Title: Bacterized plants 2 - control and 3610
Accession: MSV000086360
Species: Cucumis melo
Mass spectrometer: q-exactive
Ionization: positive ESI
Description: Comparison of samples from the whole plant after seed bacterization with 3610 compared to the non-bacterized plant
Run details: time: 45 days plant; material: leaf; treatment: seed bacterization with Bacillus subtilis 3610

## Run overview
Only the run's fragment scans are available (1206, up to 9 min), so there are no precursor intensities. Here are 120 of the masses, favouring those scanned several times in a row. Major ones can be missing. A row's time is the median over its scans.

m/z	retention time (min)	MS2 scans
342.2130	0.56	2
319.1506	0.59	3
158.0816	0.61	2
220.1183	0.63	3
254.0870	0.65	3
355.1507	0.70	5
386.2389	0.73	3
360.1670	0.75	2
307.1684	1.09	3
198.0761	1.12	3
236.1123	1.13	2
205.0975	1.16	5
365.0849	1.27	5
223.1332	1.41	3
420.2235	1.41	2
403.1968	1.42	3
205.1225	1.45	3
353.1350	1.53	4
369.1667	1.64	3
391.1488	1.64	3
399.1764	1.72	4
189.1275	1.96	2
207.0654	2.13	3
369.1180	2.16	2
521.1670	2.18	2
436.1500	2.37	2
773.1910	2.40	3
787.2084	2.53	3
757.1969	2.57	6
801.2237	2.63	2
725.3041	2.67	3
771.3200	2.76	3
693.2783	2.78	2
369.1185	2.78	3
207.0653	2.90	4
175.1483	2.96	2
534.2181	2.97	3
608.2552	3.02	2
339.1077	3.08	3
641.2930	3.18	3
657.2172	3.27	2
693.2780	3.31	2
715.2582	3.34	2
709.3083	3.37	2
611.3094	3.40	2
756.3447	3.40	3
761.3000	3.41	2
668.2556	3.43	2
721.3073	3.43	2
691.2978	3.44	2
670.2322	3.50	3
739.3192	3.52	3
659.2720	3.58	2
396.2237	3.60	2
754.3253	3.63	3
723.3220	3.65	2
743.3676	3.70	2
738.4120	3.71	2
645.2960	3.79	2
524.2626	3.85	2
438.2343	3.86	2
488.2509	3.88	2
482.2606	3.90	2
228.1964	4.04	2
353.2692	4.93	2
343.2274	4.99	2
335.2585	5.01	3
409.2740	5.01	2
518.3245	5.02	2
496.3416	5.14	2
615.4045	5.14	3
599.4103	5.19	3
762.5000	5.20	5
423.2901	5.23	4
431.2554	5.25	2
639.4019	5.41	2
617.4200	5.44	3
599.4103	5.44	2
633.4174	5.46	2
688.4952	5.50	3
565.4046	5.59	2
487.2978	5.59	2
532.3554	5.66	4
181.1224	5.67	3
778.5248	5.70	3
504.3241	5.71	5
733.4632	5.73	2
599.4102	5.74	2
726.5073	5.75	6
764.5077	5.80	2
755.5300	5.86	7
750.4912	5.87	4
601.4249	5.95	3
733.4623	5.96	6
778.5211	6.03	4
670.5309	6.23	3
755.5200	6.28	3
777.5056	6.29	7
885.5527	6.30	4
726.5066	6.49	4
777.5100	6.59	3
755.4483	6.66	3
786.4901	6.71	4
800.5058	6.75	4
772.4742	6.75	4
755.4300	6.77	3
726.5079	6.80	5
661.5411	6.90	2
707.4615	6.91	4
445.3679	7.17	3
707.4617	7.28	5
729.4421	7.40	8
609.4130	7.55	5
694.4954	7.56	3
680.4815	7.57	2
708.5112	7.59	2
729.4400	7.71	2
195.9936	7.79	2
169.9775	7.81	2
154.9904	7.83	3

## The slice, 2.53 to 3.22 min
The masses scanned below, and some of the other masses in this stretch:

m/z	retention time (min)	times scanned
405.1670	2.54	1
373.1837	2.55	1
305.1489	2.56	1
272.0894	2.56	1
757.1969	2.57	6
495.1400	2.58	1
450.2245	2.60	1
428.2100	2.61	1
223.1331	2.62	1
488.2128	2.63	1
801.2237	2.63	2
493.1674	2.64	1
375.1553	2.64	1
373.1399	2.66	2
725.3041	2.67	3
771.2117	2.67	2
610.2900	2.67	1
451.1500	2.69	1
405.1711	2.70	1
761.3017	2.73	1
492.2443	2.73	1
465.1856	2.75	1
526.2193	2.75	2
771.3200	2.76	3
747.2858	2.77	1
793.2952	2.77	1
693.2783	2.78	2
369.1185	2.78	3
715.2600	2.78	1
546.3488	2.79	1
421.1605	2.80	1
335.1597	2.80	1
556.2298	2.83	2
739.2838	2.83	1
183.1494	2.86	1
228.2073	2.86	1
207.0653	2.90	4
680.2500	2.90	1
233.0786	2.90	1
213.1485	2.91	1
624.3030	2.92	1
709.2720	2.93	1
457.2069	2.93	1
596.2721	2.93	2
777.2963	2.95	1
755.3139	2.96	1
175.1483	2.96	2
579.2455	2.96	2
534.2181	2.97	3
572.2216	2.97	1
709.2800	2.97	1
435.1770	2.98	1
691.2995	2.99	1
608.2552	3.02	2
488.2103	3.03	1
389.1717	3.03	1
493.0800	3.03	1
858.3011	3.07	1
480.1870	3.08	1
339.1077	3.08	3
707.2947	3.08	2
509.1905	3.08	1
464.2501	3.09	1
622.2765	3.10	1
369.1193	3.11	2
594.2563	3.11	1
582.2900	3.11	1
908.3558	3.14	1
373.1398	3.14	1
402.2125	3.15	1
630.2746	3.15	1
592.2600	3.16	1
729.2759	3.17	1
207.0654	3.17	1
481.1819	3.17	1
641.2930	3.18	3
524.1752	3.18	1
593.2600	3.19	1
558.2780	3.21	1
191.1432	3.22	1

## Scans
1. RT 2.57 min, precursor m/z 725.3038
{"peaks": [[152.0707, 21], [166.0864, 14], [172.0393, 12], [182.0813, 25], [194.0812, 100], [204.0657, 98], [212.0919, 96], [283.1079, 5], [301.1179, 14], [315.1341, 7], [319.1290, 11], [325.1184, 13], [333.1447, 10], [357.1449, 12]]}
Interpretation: Candidate ion formulas, none certain: C36H45N4O12+, score 0.13. Small ions: 152.0707 C8H10NO2+.

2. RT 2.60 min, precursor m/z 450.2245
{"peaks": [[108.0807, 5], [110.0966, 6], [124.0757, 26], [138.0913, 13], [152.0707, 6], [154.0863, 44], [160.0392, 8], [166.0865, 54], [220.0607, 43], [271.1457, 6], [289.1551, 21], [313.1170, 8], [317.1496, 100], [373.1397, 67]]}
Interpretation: Ion formula probably C22H32N3O7+. Estimated probability 0.68.
Annotated peaks:
108.0807 C7H10N+
110.0966 C7H12N+
124.0757 C7H10NO+
138.0913 C8H12NO+
152.0707 C8H10NO2+
154.0863 C8H12NO2+
160.0392 C9H6NO2+
166.0865 C9H12NO2+
220.0607 C11H10NO4+
289.1551 C16H21N2O3+
317.1496 C17H21N2O4+
373.1397 C19H21N2O6+

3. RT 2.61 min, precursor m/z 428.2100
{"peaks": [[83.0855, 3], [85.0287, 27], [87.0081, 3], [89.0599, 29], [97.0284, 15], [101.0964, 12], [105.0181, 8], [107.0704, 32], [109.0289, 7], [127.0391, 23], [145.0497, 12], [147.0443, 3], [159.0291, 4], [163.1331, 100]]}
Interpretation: Candidate ion formulas, none certain: C21H34NO6S+, score 0.79. Under C21H34NO6S+: peaks explained: 163.1331 C8H19O3+, 145.0497 C6H9O4+, 127.0391 C6H7O3+, 109.0289 C6H5O2+, 107.0704 C4H11O3+, 105.0181 C3H5O4+, 101.0964 C6H13O+, 97.0284 C5H5O2+, 85.0287 C4H5O2+.

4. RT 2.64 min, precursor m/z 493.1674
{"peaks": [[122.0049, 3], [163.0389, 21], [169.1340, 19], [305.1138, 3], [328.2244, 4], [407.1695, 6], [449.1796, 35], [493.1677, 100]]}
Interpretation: C22H30NaO11+; most likely C22H30O11 as [M+Na]+. No structure assigned. This scan alone may not settle the call. Estimated probability 0.85.
Annotated peaks:
163.0389 C9H7O3+
407.1695 C21H27O8+ (loss of CH3NaO3)
449.1796 C21H30NaO9+ (loss of CO2)
493.1677 C22H30NaO11+ (precursor)

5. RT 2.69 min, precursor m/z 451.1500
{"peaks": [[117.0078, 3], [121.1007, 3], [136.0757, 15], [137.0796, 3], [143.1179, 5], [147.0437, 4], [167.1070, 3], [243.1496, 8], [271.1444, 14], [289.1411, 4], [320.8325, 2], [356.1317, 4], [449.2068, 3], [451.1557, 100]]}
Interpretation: Small ions: 167.1070 C10H15O2+, 143.1179 C7H15N2O+, 136.0757 C8H10NO+, 121.1007 C9H13+. Possible markers: 136.0757 (tyrosine immonium).

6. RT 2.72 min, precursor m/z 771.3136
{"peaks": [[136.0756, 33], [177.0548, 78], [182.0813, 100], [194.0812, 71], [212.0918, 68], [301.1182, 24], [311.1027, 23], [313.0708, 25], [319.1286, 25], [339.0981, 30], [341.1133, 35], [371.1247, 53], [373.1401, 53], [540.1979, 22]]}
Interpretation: Small ions: 136.0756 C8H10NO+. Possible markers: 136.0756 (tyrosine immonium).

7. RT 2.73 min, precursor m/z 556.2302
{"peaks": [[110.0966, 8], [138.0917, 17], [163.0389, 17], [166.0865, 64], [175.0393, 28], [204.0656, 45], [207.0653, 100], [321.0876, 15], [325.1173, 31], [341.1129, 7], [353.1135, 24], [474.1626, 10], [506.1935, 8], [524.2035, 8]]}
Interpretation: Ion formula probably C28H34N3O9+. Estimated probability 0.51.
Annotated peaks:
110.0966 C7H12N+
138.0917 C8H12NO+
163.0389 C9H7O3+
166.0865 C9H12NO2+
175.0393 C10H7O3+
204.0656 C11H10NO3+
207.0653 C11H11O4+
321.0876 C18H13N2O4+
341.1129 C18H17N2O5+
353.1135 C19H17N2O5+
474.1626 C23H26N2O9+•
506.1935 C27H28N3O7+
524.2035 C27H30N3O8+ (loss of CH4O)

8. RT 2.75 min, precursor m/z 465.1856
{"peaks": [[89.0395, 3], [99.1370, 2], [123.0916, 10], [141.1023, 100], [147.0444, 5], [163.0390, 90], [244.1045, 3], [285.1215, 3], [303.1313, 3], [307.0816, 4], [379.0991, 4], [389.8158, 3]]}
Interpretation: Small ions: 141.1023 C7H13N2O+, 123.0916 C7H11N2+.

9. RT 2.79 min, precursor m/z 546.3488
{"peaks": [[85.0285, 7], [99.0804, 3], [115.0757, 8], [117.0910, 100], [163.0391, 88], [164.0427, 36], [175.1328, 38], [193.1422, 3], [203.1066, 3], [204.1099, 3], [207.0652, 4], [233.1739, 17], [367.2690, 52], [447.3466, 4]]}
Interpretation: C24H52NO12+; most likely C24H48O12 as [M+NH4]+. No structure assigned. This scan alone may not settle the call. Estimated probability 0.89.
Annotated peaks:
85.0285 C4H5O2+
115.0757 C6H11O2+
117.0910 C6H13O2+
163.0391 C9H7O3+
175.1328 C9H19O3+
207.0652 C11H11O4+
233.1739 C12H25O4+
367.2690 C18H39O7+
Structure candidates for C24H48O12 [M+NH4]+, most likely first:
CC(CO)OCC(C)OCC(C)OCC(C)OCC(C)OCC(C)OC1OC(CO)C(O)C(O)C1O (in silico), p=0.07
CC(O)COC(C)COC(C)COC(C)COC(C)COC(C)COC1OC(CO)C(O)C(O)C1O (in silico), p=0.06
none of these, p=0.87

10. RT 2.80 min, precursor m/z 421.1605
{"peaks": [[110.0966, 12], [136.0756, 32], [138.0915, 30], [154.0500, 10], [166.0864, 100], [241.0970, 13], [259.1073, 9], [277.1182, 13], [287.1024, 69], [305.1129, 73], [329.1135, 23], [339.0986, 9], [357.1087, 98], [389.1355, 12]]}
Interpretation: C20H25N2O8+; most likely C20H24N2O8 as [M+H]+. No structure assigned. Estimated probability 0.77.
Annotated peaks:
110.0966 C7H12N+
136.0756 C8H10NO+
138.0915 C8H12NO+
154.0500 C7H8NO3+
166.0864 C9H12NO2+
241.0970 C14H13N2O2+
259.1073 C14H15N2O3+
277.1182 C14H17N2O4+
287.1024 C15H15N2O4+
305.1129 C15H17N2O5+
329.1135 C17H17N2O5+ (loss of C3H8O3)
339.0986 C18H15N2O5+
357.1087 C18H17N2O6+
389.1355 C19H21N2O7+ (loss of CH4O)

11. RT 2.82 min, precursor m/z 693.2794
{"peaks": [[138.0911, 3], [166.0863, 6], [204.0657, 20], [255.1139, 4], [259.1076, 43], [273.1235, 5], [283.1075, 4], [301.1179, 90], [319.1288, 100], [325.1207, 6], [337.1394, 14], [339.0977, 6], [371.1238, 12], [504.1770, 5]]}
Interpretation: C35H41N4O11+; most likely C35H40N4O11 as [M+H]+. No structure assigned. Estimated probability 0.70.
Annotated peaks:
166.0863 C9H12NO2+
204.0657 C11H10NO3+
255.1139 C15H15N2O2+
259.1076 C14H15N2O3+
273.1235 C15H17N2O3+
301.1179 C16H17N2O4+
319.1288 C16H19N2O5+
337.1394 C16H21N2O6+
339.0977 C18H15N2O5+
371.1238 C19H19N2O6+
504.1770 C27H26N3O7+

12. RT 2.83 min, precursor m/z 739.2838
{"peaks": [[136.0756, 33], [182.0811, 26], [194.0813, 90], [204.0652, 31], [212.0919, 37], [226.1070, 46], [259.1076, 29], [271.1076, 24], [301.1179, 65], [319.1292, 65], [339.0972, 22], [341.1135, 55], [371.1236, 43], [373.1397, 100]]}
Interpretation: Candidate ion formulas, none certain: C39H44N2NaO11+, score 0.14. Small ions: 136.0756 C8H10NO+. Possible markers: 136.0756 (tyrosine immonium).

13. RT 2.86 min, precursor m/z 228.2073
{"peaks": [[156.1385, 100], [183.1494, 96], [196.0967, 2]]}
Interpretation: Ion formula probably C12H26N3O+. Estimated probability 0.59.
Annotated peaks:
156.1385 C9H18NO+ (loss of C3H8N2)
183.1494 C10H19N2O+ (loss of C2H7N)

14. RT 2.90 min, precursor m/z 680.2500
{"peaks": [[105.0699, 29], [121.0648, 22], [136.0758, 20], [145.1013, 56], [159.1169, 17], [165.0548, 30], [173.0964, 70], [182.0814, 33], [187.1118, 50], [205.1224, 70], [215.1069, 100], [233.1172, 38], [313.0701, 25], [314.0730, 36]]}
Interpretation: Candidate ion formulas, none certain: C39H38NO10+, score 0.53. Top candidate: [M+H]+ of C39H37NO10. Under C39H38NO10+: assigned ions: 313.0701 C17H13O6+, 233.1172 C14H17O3+, 215.1069 C14H15O2+, 205.1224 C13H17O2+, 187.1118 C13H15O+, 182.0814 C9H12NO3+, 173.0964 C12H13O+, 165.0548 C9H9O3+, 159.1169 C12H15+, 145.1013 C11H13+, 136.0758 C8H10NO+, 121.0648 C8H9O+, 105.0699 C8H9+.

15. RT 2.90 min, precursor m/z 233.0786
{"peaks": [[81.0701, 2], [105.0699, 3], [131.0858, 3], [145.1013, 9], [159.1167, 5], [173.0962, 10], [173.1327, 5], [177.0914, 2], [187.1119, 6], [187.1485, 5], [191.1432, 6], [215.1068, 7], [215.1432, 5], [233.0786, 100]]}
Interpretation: Ion formula probably C11H14NaO4+.

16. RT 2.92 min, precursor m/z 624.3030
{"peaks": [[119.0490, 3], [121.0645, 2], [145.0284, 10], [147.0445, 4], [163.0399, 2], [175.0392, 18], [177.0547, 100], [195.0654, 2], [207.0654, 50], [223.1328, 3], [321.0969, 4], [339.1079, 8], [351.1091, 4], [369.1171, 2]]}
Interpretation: Candidate ion formulas, none certain: C31H46NO12+, score 0.58. Top candidate: [M+NH4]+ of C31H42O12. Under C31H46NO12+: assigned product ions: 339.1079 C16H19O8+, 207.0654 C11H11O4+, 177.0547 C10H9O3+, 175.0392 C10H7O3+, 147.0445 C9H7O2+, 145.0284 C9H5O2+.

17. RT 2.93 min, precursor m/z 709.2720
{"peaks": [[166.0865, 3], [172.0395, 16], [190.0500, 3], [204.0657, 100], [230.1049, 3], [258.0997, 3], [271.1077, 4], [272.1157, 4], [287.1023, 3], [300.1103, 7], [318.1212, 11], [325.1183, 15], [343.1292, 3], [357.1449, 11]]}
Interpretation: Ion formula probably C35H41N4O12+. Estimated probability 0.58.
Annotated peaks:
172.0395 C10H6NO2+
204.0657 C11H10NO3+
318.1212 C16H18N2O5+•
325.1183 C18H17N2O4+
357.1449 C19H21N2O5+
Structure candidates for C35H40N4O12 [M+H]+, most likely first:
COC(=O)C1C(=O)c2c([nH]c(Cc3[nH]c(C=O)c(C)c3CCO)c2C)C1c1[nH]c(CC2NC(=O)C(C(O)CO)=C2C(=O)O)c(C)c1CCC(=O)O (in silico), p=0.12
none of these, p=0.88

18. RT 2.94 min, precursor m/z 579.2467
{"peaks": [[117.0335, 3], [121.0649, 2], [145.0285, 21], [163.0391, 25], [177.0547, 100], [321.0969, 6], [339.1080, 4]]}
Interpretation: Ion formula probably C29H39O12+. Estimated probability 0.50.
Annotated peaks:
145.0285 C9H5O2+
163.0391 C9H7O3+
177.0547 C10H9O3+
321.0969 C16H17O7+
339.1080 C16H19O8+

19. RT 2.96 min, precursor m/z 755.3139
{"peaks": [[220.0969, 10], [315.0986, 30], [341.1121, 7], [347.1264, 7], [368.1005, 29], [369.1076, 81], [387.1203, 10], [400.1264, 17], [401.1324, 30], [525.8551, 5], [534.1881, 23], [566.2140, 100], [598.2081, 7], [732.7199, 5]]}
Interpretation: Candidate ion formulas, none certain: C37H47N4O13+, score 0.08.

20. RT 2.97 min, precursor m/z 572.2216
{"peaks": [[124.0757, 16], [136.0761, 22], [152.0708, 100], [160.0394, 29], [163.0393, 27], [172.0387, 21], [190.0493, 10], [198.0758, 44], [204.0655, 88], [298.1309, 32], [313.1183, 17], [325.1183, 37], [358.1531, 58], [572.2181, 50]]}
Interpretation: Candidate ion formulas, none certain: C32H34N3O5S+, score 0.24. Small ions: 152.0708 C8H10NO2+, 136.0761 C8H10NO+, 124.0757 C7H10NO+. Possible markers: 136.0761 (tyrosine immonium).

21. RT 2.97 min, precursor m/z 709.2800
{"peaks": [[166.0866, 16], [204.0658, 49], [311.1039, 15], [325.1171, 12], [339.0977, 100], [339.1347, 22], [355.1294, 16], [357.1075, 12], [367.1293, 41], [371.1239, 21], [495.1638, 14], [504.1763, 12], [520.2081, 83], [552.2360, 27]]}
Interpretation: Small ions: 166.0866 C9H12NO2+.

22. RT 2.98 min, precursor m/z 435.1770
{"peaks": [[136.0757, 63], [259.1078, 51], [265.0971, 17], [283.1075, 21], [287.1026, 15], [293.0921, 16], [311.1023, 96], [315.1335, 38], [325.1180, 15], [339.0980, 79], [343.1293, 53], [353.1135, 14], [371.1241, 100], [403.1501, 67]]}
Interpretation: C21H27N2O8+; most likely C21H26N2O8 as [M+H]+. No structure assigned. Estimated probability 0.81.
Annotated peaks:
136.0757 C8H10NO+
259.1078 C14H15N2O3+
283.1075 C16H15N2O3+
287.1026 C15H15N2O4+
315.1335 C17H19N2O4+
325.1180 C18H17N2O4+
339.0980 C18H15N2O5+
343.1293 C18H19N2O5+ (loss of C3H8O3)
353.1135 C19H17N2O5+
371.1241 C19H19N2O6+
403.1501 C20H23N2O7+ (loss of CH4O)

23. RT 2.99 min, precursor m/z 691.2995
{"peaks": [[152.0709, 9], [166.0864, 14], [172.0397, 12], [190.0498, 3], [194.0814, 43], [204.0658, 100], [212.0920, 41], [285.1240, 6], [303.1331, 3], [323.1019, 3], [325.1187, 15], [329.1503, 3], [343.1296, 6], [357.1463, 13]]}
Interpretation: Candidate ion formulas, none certain: C39H44N2NaO8+, score 0.09. Small ions: 152.0709 C8H10NO2+.

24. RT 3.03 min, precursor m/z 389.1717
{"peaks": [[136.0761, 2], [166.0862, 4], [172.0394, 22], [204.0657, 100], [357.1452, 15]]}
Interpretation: C20H25N2O6+; most likely C20H24N2O6 as [M+H]+. No structure assigned. Estimated probability 0.74.
Annotated peaks:
172.0394 C10H6NO2+
204.0657 C11H10NO3+
357.1452 C19H21N2O5+ (loss of CH4O)

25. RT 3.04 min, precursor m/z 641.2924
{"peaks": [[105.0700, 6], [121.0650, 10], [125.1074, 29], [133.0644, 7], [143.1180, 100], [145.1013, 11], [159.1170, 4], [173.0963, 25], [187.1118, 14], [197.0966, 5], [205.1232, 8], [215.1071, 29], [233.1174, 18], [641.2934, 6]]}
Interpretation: Candidate ion formulas, none certain: C30H45N2O13+, score 0.47. Small ions: 145.1013 C11H13+, 143.1180 C7H15N2O+, 125.1074 C7H13N2+, 121.0650 C8H9O+, 105.0700 C8H9+.

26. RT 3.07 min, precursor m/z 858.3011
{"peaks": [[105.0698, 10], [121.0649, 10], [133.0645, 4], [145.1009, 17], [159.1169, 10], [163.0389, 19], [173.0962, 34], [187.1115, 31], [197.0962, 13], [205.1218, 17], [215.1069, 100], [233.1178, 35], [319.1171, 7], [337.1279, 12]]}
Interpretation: Ion formula probably C38H52NO21+. Estimated probability 0.73.
Annotated peaks:
105.0698 C8H9+
121.0649 C8H9O+
133.0645 C9H9O+
145.1009 C11H13+
159.1169 C12H15+
163.0389 C9H7O3+
173.0962 C12H13O+
187.1115 C13H15O+
197.0962 C14H13O+
205.1218 C13H17O2+
215.1069 C14H15O2+
233.1178 C14H17O3+
319.1171 C17H19O6+
337.1279 C17H21O7+

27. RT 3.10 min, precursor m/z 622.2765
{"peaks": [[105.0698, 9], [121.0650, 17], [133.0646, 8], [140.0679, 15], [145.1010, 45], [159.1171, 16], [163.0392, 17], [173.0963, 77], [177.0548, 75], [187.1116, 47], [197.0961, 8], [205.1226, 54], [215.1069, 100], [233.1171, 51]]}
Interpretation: Candidate ion formulas, none certain: C33H40N3O9+, score 0.15. Small ions: 159.1171 C12H15+, 145.1010 C11H13+, 121.0650 C8H9O+, 105.0698 C8H9+.

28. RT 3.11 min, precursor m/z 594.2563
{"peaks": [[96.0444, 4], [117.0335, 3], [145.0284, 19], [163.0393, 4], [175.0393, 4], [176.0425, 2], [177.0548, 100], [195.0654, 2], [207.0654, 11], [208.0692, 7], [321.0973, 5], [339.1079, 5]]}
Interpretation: No annotation.

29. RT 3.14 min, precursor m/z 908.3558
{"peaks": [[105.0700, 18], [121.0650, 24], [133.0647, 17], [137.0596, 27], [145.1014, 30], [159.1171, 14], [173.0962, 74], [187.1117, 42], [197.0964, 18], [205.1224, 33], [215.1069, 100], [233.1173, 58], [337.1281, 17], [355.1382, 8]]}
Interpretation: Small ions: 159.1171 C12H15+, 145.1014 C11H13+, 121.0650 C8H9O+, 105.0700 C8H9+.

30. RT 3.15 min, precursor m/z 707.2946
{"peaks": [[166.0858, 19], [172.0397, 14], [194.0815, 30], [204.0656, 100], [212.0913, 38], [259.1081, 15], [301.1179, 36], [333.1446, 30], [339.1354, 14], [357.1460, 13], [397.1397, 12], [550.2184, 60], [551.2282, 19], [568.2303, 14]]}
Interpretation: C36H43N4O11+; most likely C36H42N4O11 as [M+H]+. No structure assigned. This scan alone may not settle the call. Estimated probability 0.71.
Annotated peaks:
166.0858 C9H12NO2+
172.0397 C10H6NO2+
194.0815 C10H12NO3+
204.0656 C11H10NO3+
212.0913 C10H14NO4+
259.1081 C14H15N2O3+
301.1179 C16H17N2O4+
333.1446 C17H21N2O5+
339.1354 C19H19N2O4+
357.1460 C19H21N2O5+
397.1397 C21H21N2O6+
550.2184 C29H32N3O8+
551.2282 C31H35O9+
568.2303 C29H34N3O9+

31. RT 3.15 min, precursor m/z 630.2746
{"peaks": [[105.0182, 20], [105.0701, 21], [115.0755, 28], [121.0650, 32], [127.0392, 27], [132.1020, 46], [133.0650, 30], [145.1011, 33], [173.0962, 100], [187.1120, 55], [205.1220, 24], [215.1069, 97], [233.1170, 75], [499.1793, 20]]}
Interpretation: Candidate ion formulas, none certain: C29H44NO14+, score 0.37. Small ions: 145.1011 C11H13+, 132.1020 C6H14NO2+, 127.0392 C6H7O3+, 121.0650 C8H9O+, 115.0755 C6H11O2+, 105.0701 C8H9+, 105.0182 C3H5O4+.

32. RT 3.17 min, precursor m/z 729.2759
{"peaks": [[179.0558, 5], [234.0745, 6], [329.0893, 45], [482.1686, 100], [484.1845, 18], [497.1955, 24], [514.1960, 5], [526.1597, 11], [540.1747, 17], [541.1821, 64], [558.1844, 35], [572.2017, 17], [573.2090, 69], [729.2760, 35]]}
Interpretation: C36H42N4NaO11+; most likely C36H42N4O11 as [M+Na]+. No structure assigned. Another ion of the same compound would help confirm this. Estimated probability 0.70.
Annotated peaks:
234.0745 C10H13NNaO4+
482.1686 C26H25N3NaO5+
484.1845 C26H27N3NaO5+
540.1747 C28H27N3NaO7+
558.1844 C28H29N3NaO8+
729.2760 C36H42N4NaO11+ (precursor)

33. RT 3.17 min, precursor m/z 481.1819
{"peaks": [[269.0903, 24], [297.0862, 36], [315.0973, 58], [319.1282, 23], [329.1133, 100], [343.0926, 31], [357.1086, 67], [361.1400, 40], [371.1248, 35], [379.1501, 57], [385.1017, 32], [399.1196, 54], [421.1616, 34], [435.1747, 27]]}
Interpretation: Ion formula probably C22H29N2O10+. Estimated probability 0.63.
Annotated peaks:
269.0903 C12H15NO6+•
315.0973 C16H15N2O5+
319.1282 C16H19N2O5+
329.1133 C17H17N2O5+
361.1400 C18H21N2O6+
371.1248 C19H19N2O6+
379.1501 C18H23N2O7+
385.1017 C16H19NO10+•
399.1196 C20H19N2O7+
421.1616 C20H25N2O8+ (loss of C2H4O2)

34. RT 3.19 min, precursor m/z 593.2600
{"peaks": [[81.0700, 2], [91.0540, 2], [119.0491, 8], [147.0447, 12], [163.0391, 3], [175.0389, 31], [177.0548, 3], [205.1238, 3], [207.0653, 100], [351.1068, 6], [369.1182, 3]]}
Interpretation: Ion formula probably C30H41O12+. Estimated probability 0.84.
Annotated peaks:
119.0491 C8H7O+
147.0447 C9H7O2+
175.0389 C10H7O3+
207.0653 C11H11O4+
351.1068 C17H19O8+

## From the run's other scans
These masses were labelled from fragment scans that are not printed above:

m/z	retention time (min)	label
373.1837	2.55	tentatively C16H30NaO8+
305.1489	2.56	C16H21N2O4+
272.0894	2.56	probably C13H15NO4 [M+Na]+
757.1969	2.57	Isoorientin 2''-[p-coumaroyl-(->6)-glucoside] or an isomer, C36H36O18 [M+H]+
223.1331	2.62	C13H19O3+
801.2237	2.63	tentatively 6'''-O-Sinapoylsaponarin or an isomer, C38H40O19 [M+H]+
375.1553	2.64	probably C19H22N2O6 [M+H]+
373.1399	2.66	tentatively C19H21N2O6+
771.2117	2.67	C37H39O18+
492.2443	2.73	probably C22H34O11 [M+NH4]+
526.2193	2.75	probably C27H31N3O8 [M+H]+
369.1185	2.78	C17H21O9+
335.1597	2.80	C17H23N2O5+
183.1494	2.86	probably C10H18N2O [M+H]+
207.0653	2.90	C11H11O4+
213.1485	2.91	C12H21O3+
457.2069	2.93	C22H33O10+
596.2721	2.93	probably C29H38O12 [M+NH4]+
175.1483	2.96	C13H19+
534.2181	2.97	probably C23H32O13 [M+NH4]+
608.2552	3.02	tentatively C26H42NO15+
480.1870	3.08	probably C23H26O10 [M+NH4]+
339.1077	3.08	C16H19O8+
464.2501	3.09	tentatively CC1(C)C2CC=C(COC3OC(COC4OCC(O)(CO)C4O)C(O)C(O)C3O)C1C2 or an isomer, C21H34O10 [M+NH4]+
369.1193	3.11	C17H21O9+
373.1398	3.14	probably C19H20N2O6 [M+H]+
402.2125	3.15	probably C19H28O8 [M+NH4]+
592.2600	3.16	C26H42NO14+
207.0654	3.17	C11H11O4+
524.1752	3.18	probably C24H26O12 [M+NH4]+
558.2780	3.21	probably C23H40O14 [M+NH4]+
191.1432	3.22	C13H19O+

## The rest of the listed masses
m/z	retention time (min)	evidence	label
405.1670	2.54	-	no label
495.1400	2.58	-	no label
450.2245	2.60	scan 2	tentatively C22H32N3O7+
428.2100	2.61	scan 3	no label
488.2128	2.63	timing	probably [M+NH4]+ of the molecule that gives 493.1674 (C22H30O11)
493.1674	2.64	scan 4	probably C22H30O11 [M+Na]+
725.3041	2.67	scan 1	no label
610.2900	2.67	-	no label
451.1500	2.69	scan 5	no label
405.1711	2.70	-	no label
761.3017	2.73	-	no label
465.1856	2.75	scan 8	no label
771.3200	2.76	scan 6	no label
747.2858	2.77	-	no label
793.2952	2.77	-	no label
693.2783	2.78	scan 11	probably C35H40N4O11 [M+H]+
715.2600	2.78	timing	probably [M+Na]+ of the molecule that gives 693.2783 (C35H40N4O11)
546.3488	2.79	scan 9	probably C24H48O12 [M+NH4]+
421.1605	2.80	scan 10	probably C20H24N2O8 [M+H]+
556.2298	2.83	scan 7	tentatively C28H34N3O9+
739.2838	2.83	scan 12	no label
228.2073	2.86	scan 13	tentatively C12H26N3O+
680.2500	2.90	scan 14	no label
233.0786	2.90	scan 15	tentatively C11H14NaO4+
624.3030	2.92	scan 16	no label
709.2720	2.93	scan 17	tentatively C35H41N4O12+
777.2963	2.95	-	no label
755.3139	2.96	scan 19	no label
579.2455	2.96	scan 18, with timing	probably [M+H]+ of the molecule that gives 596.2721 (C29H38O12)
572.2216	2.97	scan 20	no label
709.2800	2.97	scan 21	no label
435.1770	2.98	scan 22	probably C21H26N2O8 [M+H]+
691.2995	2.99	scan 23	no label
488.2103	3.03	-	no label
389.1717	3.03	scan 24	probably C20H24N2O6 [M+H]+
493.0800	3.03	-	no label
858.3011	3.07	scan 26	tentatively C38H52NO21+
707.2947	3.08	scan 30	probably C36H42N4O11 [M+H]+
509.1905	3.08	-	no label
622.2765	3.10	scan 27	no label
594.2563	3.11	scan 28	no label
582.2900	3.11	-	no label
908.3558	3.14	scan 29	no label
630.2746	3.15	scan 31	no label
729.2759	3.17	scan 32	probably C36H42N4O11 [M+Na]+
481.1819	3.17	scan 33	tentatively C22H29N2O10+
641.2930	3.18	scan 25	no label
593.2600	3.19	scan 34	tentatively C30H41O12+

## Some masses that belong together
- At 2.64 min, 2 masses probably come from one molecule, C22H30O11: 493.1674 [M+Na]+ and 488.2128 [M+NH4]+.
- At 2.78 min, 2 masses probably come from one molecule, C35H40N4O11: 693.2783 [M+H]+ and 715.2600 [M+Na]+.
- At 2.93 min, 2 masses probably come from one molecule, C29H38O12: 596.2721 [M+NH4]+ and 579.2455 [M+H]+.